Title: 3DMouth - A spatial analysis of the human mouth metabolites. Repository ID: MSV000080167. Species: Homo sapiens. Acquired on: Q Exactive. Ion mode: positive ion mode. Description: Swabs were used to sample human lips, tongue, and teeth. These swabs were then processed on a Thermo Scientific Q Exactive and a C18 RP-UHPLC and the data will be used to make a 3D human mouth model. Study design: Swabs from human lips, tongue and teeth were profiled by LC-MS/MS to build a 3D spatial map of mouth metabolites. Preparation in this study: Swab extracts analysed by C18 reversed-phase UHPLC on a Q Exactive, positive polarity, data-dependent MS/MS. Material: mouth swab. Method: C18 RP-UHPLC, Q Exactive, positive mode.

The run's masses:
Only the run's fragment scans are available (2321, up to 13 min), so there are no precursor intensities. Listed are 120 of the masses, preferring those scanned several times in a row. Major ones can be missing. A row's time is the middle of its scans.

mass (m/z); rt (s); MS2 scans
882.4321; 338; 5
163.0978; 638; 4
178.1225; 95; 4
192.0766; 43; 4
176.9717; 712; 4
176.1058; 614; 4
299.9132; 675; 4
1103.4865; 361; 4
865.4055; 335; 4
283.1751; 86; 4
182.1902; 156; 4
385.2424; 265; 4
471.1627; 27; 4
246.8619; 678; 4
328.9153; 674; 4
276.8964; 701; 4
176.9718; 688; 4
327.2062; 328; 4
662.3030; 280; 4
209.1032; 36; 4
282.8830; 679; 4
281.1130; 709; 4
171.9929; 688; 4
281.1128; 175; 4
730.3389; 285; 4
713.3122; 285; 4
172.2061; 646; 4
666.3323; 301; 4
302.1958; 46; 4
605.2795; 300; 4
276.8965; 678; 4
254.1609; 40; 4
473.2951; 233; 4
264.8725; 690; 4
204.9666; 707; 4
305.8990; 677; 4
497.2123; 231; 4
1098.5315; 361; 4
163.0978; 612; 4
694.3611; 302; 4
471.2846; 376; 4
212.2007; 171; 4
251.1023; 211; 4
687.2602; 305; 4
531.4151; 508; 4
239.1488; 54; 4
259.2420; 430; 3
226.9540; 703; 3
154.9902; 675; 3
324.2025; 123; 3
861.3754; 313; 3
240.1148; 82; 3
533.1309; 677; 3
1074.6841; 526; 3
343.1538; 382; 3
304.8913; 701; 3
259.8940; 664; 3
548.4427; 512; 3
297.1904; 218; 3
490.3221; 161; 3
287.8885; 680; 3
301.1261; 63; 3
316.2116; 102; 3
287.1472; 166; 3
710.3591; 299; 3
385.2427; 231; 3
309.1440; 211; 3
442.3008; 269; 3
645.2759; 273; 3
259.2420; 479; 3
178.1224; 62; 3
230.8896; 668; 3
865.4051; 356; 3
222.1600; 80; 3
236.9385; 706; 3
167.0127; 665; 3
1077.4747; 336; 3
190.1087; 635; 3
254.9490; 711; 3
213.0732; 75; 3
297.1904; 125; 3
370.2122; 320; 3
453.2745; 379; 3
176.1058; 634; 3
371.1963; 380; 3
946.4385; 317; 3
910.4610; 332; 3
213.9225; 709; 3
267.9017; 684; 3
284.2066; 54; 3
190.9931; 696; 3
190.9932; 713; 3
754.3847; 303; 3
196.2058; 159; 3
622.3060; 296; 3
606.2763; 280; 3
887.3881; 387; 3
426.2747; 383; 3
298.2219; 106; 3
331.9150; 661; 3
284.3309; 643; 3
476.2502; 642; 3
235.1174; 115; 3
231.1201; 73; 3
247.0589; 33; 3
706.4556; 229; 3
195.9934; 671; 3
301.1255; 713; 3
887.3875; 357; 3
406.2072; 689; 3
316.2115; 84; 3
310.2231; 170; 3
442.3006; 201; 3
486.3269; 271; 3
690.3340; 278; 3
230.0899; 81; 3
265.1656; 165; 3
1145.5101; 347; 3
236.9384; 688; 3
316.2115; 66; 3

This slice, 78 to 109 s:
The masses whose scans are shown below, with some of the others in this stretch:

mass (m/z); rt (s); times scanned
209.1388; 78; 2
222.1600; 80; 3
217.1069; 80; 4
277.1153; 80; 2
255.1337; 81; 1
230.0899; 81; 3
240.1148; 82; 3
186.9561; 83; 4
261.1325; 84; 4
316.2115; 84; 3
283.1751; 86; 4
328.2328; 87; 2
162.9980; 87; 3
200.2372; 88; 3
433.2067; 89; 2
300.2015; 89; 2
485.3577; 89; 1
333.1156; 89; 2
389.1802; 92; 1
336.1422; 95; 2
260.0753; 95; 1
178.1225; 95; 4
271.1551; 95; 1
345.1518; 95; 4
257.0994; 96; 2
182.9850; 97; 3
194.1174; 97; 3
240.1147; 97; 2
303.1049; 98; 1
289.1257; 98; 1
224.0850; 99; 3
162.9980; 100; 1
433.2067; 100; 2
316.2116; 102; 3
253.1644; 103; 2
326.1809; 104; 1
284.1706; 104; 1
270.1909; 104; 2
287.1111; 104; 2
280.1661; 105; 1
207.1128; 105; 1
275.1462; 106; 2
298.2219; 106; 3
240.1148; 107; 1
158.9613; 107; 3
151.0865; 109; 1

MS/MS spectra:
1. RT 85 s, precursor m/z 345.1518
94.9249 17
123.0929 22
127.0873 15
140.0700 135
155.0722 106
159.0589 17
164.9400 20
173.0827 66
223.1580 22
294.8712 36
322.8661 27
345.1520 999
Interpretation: Low-mass fragments fit 127.0873 C6H11N2O+, 123.0929 C7H11N2+.

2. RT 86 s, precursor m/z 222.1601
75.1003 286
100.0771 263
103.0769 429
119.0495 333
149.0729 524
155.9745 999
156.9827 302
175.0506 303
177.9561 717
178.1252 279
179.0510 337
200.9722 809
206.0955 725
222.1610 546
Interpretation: C12H20N3O+; most likely C12H19N3O as [M+H]+. No structure assigned. Much of the strong signal is not assigned to this ion.

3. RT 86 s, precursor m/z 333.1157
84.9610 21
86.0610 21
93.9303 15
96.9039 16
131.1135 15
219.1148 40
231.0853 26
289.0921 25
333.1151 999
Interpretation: Ion formula probably C12H22NaO9+. This scan alone may not settle the call.

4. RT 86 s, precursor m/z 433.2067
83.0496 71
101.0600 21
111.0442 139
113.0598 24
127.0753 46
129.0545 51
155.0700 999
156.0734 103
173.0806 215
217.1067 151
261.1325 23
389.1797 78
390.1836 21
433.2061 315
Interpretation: [M+H]+ of C20H32O10; best candidate, uncertain: 1,4,7,14,17,20-hexaoxacyclohexacosane-8,13,21,26-tetrone, O=C1CCCCC(=O)OCCOCCOC(=O)CCCCC(=O)OCCOCCO1. Class: Carboxylic acids and derivatives.
Assigned peaks: m/z 433.2061 C20H33O10+ precursor | m/z 389.1797 C18H29O9+ loss of C2H4O | m/z 217.1067 C10H17O5+ | m/z 173.0806 C8H13O4+ | m/z 129.0545 C6H9O3+ | m/z 127.0753 C7H11O2+ | m/z 111.0442 C6H7O2+ | m/z 83.0496 C5H7O+
Possible structures for C20H32O10 [M+H]+ (probability): 0.67 1,4,7,14,17,20-hexaoxacyclohexacosane-8,13,21,26-tetrone, O=C1CCCCC(=O)OCCOCCOC(=O)CCCCC(=O)OCCOCCO1 | 0.33 something else

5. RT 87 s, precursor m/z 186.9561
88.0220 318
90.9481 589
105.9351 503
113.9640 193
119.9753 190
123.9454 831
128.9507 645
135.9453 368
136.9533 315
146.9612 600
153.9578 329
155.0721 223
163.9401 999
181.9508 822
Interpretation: Reads as inorganic or metal-containing ion.

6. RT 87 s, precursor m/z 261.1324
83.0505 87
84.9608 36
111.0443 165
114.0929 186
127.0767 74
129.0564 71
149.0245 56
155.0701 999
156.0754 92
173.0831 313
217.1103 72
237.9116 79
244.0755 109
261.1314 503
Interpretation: Likely magnesium adduct ion: MgC12H19N3O2+.

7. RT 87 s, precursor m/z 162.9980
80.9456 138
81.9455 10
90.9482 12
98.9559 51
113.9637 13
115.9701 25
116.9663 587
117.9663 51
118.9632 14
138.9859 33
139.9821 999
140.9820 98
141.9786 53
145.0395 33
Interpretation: Reads as inorganic or metal-containing ion.

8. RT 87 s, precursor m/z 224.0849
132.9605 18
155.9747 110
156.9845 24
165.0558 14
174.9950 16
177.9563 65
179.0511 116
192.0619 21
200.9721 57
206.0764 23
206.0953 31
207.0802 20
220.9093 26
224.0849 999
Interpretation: Likely calcium adduct ion: CaC8H21O2Cl+.

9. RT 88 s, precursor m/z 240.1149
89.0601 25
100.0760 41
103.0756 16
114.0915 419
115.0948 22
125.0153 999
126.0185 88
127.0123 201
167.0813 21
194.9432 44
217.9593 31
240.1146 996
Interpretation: Ion formula probably C13H19ClNO+.
Assigned peaks: m/z 240.1146 C13H19ClNO+ precursor | m/z 125.0153 C7H6Cl+ loss of C6H13NO | m/z 114.0915 C6H12NO+ loss of C7H7Cl | m/z 100.0760 C5H10NO+ loss of C8H9Cl

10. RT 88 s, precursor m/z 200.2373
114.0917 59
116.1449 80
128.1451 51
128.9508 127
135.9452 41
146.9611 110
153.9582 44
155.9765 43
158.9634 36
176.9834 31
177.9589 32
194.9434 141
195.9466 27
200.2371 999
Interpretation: Ion formula probably C13H30N+. This scan alone may not settle the call.

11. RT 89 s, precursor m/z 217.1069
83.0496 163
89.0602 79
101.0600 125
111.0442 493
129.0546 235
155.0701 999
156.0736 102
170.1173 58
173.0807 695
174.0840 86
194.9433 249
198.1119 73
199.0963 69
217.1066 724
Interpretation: [M+H]+ of C10H16O5; best candidate, uncertain: Lactone G (AA-DEG), O=C1CCCCC(=O)OCCOCCO1.
Assigned peaks: m/z 217.1066 C10H17O5+ precursor | m/z 199.0963 C10H15O4+ loss of H2O | m/z 173.0807 C8H13O4+ loss of C2H4O | m/z 129.0546 C6H9O3+ loss of C4H8O2 | m/z 111.0442 C6H7O2+ loss of C4H10O3 | m/z 101.0600 C5H9O2+ loss of C5H8O3 | m/z 89.0602 C4H9O2+ loss of C6H8O3 | m/z 83.0496 C5H7O+ loss of C5H10O4
Possible structures for C10H16O5 [M+H]+ (probability): 0.62 Lactone G (AA-DEG), O=C1CCCCC(=O)OCCOCCO1 | 0.38 something else

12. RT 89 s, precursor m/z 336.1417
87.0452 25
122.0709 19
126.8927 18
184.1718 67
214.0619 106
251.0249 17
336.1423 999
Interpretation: Ion formula probably C16H19N5NaO2+. This scan alone may not settle the call.
Assigned peaks: m/z 336.1423 C16H19N5NaO2+ precursor | m/z 122.0709 C6H8N3+ | m/z 87.0452 C4H7O2+

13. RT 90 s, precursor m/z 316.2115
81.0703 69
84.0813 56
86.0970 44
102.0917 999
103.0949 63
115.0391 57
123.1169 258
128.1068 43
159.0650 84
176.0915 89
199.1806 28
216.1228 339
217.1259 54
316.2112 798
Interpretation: [M+H]+ of C16H29NO5; best candidate, uncertain: COC(=O)CCC(=O)OCCN1C(C)(C)CC(O)CC1(C)C. Class: Fatty Acyls.
Assigned peaks: m/z 316.2112 C16H30NO5+ precursor | m/z 216.1228 C10H18NO4+ loss of C6H12O | m/z 176.0915 C7H14NO4+ loss of C9H16O | m/z 159.0650 C7H11O4+ loss of C9H19NO | m/z 128.1068 C7H14NO+ loss of C9H16O4 | m/z 123.1169 C9H15+ loss of C7H15NO5 | m/z 115.0391 C5H7O3+ | m/z 102.0917 C5H12NO+ | m/z 86.0970 C5H12N+ | m/z 84.0813 C5H10N+ | m/z 81.0703 C6H9+
Possible structures for C16H29NO5 [M+H]+ (probability): 0.62 COC(=O)CCC(=O)OCCN1C(C)(C)CC(O)CC1(C)C | 0.07 C=C(CC(=O)OC)OOCCN1C(C)(C)CC(O)CC1(C)C | 0.05 COC(=O)CCC(=O)OCCN1C(C)(C)CCC(O)C1(C)C | 0.26 something else

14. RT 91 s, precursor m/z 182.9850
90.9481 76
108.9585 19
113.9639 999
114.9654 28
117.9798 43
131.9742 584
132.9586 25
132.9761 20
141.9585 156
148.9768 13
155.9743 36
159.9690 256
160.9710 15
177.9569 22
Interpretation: Reads as inorganic or metal-containing ion.

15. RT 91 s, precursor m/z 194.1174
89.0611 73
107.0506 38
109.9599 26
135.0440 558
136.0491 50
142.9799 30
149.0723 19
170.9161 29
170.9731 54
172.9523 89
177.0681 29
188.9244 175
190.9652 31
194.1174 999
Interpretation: The ion is C11H16NO2+. This scan alone may not settle the call.
Assigned peaks: m/z 194.1174 C11H16NO2+ precursor | m/z 135.0440 C8H7O2+ loss of C3H9N

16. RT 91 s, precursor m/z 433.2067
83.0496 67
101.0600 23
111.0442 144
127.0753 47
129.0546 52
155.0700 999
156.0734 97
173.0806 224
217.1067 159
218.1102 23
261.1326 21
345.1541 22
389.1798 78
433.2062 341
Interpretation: [M+H]+ of C20H32O10; best candidate, uncertain: 1,4,7,14,17,20-hexaoxacyclohexacosane-8,13,21,26-tetrone, O=C1CCCCC(=O)OCCOCCOC(=O)CCCCC(=O)OCCOCCO1. Class: Carboxylic acids and derivatives.
Assigned peaks: m/z 433.2062 C20H33O10+ precursor | m/z 389.1798 C18H29O9+ loss of C2H4O | m/z 217.1067 C10H17O5+ | m/z 173.0806 C8H13O4+ | m/z 129.0546 C6H9O3+ | m/z 127.0753 C7H11O2+ | m/z 111.0442 C6H7O2+ | m/z 83.0496 C5H7O+
Possible structures for C20H32O10 [M+H]+ (probability): 0.67 1,4,7,14,17,20-hexaoxacyclohexacosane-8,13,21,26-tetrone, O=C1CCCCC(=O)OCCOCCOC(=O)CCCCC(=O)OCCOCCO1 | 0.33 something else

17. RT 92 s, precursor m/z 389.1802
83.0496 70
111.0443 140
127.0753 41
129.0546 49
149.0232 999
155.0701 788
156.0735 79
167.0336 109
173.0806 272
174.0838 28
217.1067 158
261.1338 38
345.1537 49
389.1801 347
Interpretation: [M+H]+ of C18H28O9; best candidate, uncertain: 1,4,7,14,17-pentaoxacyclotricosane-8,13,18,23-tetrone, O=C1CCCCC(=O)OCCOC(=O)CCCCC(=O)OCCOCCO1.
Assigned peaks: m/z 389.1801 C18H29O9+ precursor | m/z 345.1537 C16H25O8+ loss of C2H4O | m/z 217.1067 C10H17O5+ loss of C8H12O4 | m/z 173.0806 C8H13O4+ | m/z 167.0336 C8H7O4+ | m/z 149.0232 C8H5O3+ | m/z 129.0546 C6H9O3+ | m/z 127.0753 C7H11O2+ | m/z 111.0443 C6H7O2+ | m/z 83.0496 C5H7O+
Possible structures for C18H28O9 [M+H]+ (probability): 0.65 1,4,7,14,17-pentaoxacyclotricosane-8,13,18,23-tetrone, O=C1CCCCC(=O)OCCOC(=O)CCCCC(=O)OCCOCCO1 | 0.35 something else

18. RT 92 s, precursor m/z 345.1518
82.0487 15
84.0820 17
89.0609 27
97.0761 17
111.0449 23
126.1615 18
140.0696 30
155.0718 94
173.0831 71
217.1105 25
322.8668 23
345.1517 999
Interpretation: Low-mass fragments fit 111.0449 C6H7O2+, 97.0761 C5H9N2+, 89.0609 C4H9O2+, 84.0820 C5H10N+.

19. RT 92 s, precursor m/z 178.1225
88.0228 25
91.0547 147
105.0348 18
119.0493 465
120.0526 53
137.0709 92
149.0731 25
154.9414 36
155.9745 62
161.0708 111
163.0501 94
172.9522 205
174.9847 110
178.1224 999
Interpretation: The ion is C11H16NO+. This scan alone may not settle the call.

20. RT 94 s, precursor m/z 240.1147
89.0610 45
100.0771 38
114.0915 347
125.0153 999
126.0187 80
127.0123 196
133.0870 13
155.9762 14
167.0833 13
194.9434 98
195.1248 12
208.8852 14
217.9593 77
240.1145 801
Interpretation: Ion formula probably C13H19ClNO+.
Assigned peaks: m/z 240.1145 C13H19ClNO+ precursor | m/z 125.0153 C7H6Cl+ loss of C6H13NO | m/z 114.0915 C6H12NO+ loss of C7H7Cl

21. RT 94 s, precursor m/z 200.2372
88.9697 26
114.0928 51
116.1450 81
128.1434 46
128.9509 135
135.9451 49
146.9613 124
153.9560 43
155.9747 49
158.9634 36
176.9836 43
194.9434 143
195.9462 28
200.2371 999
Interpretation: Ion formula probably C13H30N+. This scan alone may not settle the call.

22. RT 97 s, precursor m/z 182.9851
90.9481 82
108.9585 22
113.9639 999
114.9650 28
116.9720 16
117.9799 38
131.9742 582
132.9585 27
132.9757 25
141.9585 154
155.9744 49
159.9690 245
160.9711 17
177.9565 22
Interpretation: Reads as inorganic or metal-containing ion.

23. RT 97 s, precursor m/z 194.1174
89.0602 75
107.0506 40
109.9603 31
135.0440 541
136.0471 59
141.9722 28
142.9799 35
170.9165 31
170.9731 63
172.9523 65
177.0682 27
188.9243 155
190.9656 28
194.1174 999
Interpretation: The ion is C11H16NO2+. This scan alone may not settle the call.
Assigned peaks: m/z 194.1174 C11H16NO2+ precursor | m/z 135.0440 C8H7O2+ loss of C3H9N

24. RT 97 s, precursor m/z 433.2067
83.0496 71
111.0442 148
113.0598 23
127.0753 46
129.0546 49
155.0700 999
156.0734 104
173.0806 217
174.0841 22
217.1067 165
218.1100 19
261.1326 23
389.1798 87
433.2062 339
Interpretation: [M+H]+ of C20H32O10; best candidate, uncertain: 1,4,7,14,17,20-hexaoxacyclohexacosane-8,13,21,26-tetrone, O=C1CCCCC(=O)OCCOCCOC(=O)CCCCC(=O)OCCOCCO1. Class: Carboxylic acids and derivatives.
Assigned peaks: m/z 433.2062 C20H33O10+ precursor | m/z 389.1798 C18H29O9+ loss of C2H4O | m/z 217.1067 C10H17O5+ | m/z 173.0806 C8H13O4+ | m/z 129.0546 C6H9O3+ | m/z 127.0753 C7H11O2+ | m/z 111.0442 C6H7O2+ | m/z 83.0496 C5H7O+
Possible structures for C20H32O10 [M+H]+ (probability): 0.67 1,4,7,14,17,20-hexaoxacyclohexacosane-8,13,21,26-tetrone, O=C1CCCCC(=O)OCCOCCOC(=O)CCCCC(=O)OCCOCCO1 | 0.33 something else

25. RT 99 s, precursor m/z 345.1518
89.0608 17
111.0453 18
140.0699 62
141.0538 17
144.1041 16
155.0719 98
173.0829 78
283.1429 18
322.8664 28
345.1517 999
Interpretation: Ion formula probably C14H26NaO8+. Another ion of the same compound would help confirm this.

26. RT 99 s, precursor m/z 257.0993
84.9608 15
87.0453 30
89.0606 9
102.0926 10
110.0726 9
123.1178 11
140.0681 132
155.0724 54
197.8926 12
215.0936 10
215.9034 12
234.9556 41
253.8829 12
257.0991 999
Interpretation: The ion is C10H18NaO6+. Another ion of the same compound would help confirm this.

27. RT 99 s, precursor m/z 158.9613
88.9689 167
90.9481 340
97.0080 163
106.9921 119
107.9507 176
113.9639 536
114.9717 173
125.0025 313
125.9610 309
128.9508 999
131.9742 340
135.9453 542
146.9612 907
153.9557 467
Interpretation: Reads as inorganic or metal-containing ion.

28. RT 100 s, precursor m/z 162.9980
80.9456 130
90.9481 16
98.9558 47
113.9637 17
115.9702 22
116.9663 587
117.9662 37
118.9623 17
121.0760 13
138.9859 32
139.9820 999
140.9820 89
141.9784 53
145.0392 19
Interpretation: Reads as inorganic or metal-containing ion.

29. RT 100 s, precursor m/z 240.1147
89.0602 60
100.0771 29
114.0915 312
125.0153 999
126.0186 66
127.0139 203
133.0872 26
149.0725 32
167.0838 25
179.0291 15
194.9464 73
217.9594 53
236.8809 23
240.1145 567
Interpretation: Ion formula probably C13H19ClNO+.
Assigned peaks: m/z 240.1145 C13H19ClNO+ precursor | m/z 125.0153 C7H6Cl+ loss of C6H13NO | m/z 114.0915 C6H12NO+ loss of C7H7Cl

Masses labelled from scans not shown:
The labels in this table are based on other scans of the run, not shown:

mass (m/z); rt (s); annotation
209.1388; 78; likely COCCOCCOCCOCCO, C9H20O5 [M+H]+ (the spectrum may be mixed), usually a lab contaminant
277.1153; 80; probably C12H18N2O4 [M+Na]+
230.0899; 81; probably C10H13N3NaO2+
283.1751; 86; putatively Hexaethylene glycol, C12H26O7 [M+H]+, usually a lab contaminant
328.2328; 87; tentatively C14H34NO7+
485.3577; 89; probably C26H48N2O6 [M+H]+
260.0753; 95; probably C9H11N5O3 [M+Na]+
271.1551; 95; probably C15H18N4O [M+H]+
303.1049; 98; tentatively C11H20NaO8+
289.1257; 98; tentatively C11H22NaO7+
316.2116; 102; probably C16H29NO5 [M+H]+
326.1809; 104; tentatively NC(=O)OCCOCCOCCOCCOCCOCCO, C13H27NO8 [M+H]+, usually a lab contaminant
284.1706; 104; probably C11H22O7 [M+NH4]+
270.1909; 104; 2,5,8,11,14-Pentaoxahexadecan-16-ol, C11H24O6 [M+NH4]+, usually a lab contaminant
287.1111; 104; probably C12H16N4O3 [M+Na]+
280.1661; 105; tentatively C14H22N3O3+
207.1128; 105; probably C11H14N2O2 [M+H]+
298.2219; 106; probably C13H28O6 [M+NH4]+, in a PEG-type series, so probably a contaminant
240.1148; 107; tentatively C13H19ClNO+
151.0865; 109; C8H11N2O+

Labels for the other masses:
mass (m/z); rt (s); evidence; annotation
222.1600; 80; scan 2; probably C12H19N3O [M+H]+ (the spectrum may be mixed)
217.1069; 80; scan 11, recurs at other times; tentatively Lactone G (AA-DEG), C10H16O5 [M+H]+, usually a lab contaminant (perhaps background, or a peak's tail)
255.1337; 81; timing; probably [M+H]+ of the molecule that gives 277.1153 (C12H18N2O4)
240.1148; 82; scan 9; tentatively C13H19ClNO+
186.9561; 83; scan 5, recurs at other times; probably an inorganic or metal-containing ion (perhaps background, or a peak's tail)
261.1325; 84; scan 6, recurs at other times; probably a magnesium adduct ion (perhaps background, or a peak's tail)
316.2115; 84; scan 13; tentatively COC(=O)CCC(=O)OCCN1C(C)(C)CC(O)CC1(C)C, C16H29NO5 [M+H]+, usually a lab contaminant
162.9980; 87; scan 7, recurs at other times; probably an inorganic or metal-containing ion (perhaps background, or a peak's tail)
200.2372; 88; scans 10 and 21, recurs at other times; tentatively C13H30N+ (perhaps background, or a peak's tail)
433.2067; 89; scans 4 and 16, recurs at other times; tentatively 1,4,7,14,17,20-hexaoxacyclohexacosane-8,13,21,26-tetrone, C20H32O10 [M+H]+, usually a lab contaminant (perhaps background, or a peak's tail)
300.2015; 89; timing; probably [M+NH4]+ of the molecule that gives 283.1751 (putatively Hexaethylene glycol), usually a lab contaminant
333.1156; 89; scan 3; tentatively C12H22NaO9+
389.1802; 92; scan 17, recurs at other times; tentatively 1,4,7,14,17-pentaoxacyclotricosane-8,13,18,23-tetrone, C18H28O9 [M+H]+, usually a lab contaminant (perhaps background, or a peak's tail)
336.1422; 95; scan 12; tentatively C16H19N5NaO2+
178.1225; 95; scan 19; probably C11H16NO+
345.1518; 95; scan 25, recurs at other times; tentatively C14H26NaO8+ (perhaps background, or a peak's tail)
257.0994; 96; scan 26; probably C10H18NaO6+
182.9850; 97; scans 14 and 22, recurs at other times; probably an inorganic or metal-containing ion (perhaps background, or a peak's tail)
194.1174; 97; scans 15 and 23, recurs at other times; probably C11H16NO2+ (perhaps background, or a peak's tail)
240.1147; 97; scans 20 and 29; tentatively C13H19ClNO+
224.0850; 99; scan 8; probably a calcium adduct ion
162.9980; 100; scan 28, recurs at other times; probably an inorganic or metal-containing ion (perhaps background, or a peak's tail)
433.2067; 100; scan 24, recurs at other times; tentatively 1,4,7,14,17,20-hexaoxacyclohexacosane-8,13,21,26-tetrone, C20H32O10 [M+H]+, usually a lab contaminant (perhaps background, or a peak's tail)
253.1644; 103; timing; probably [M+H]+ of the molecule that gives 270.1909 (2,5,8,11,14-Pentaoxahexadecan-16-ol), usually a lab contaminant
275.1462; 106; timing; probably [M+Na]+ of the molecule that gives 270.1909 (2,5,8,11,14-Pentaoxahexadecan-16-ol), usually a lab contaminant
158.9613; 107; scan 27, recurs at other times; probably an inorganic or metal-containing ion (perhaps background, or a peak's tail)

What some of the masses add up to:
- At 80 s, 2 masses probably come from one molecule, C12H18N2O4: 277.1153 [M+Na]+ and 255.1337 [M+H]+.
- At 86 s, 2 masses probably come from one molecule, putatively Hexaethylene glycol (C12H26O7), usually a lab contaminant: 283.1751 [M+H]+ and 300.2015 [M+NH4]+.
- At 104 s, 3 masses probably come from one molecule, 2,5,8,11,14-Pentaoxahexadecan-16-ol (C11H24O6), usually a lab contaminant: 270.1909 [M+NH4]+, 253.1644 [M+H]+ and 275.1462 [M+Na]+.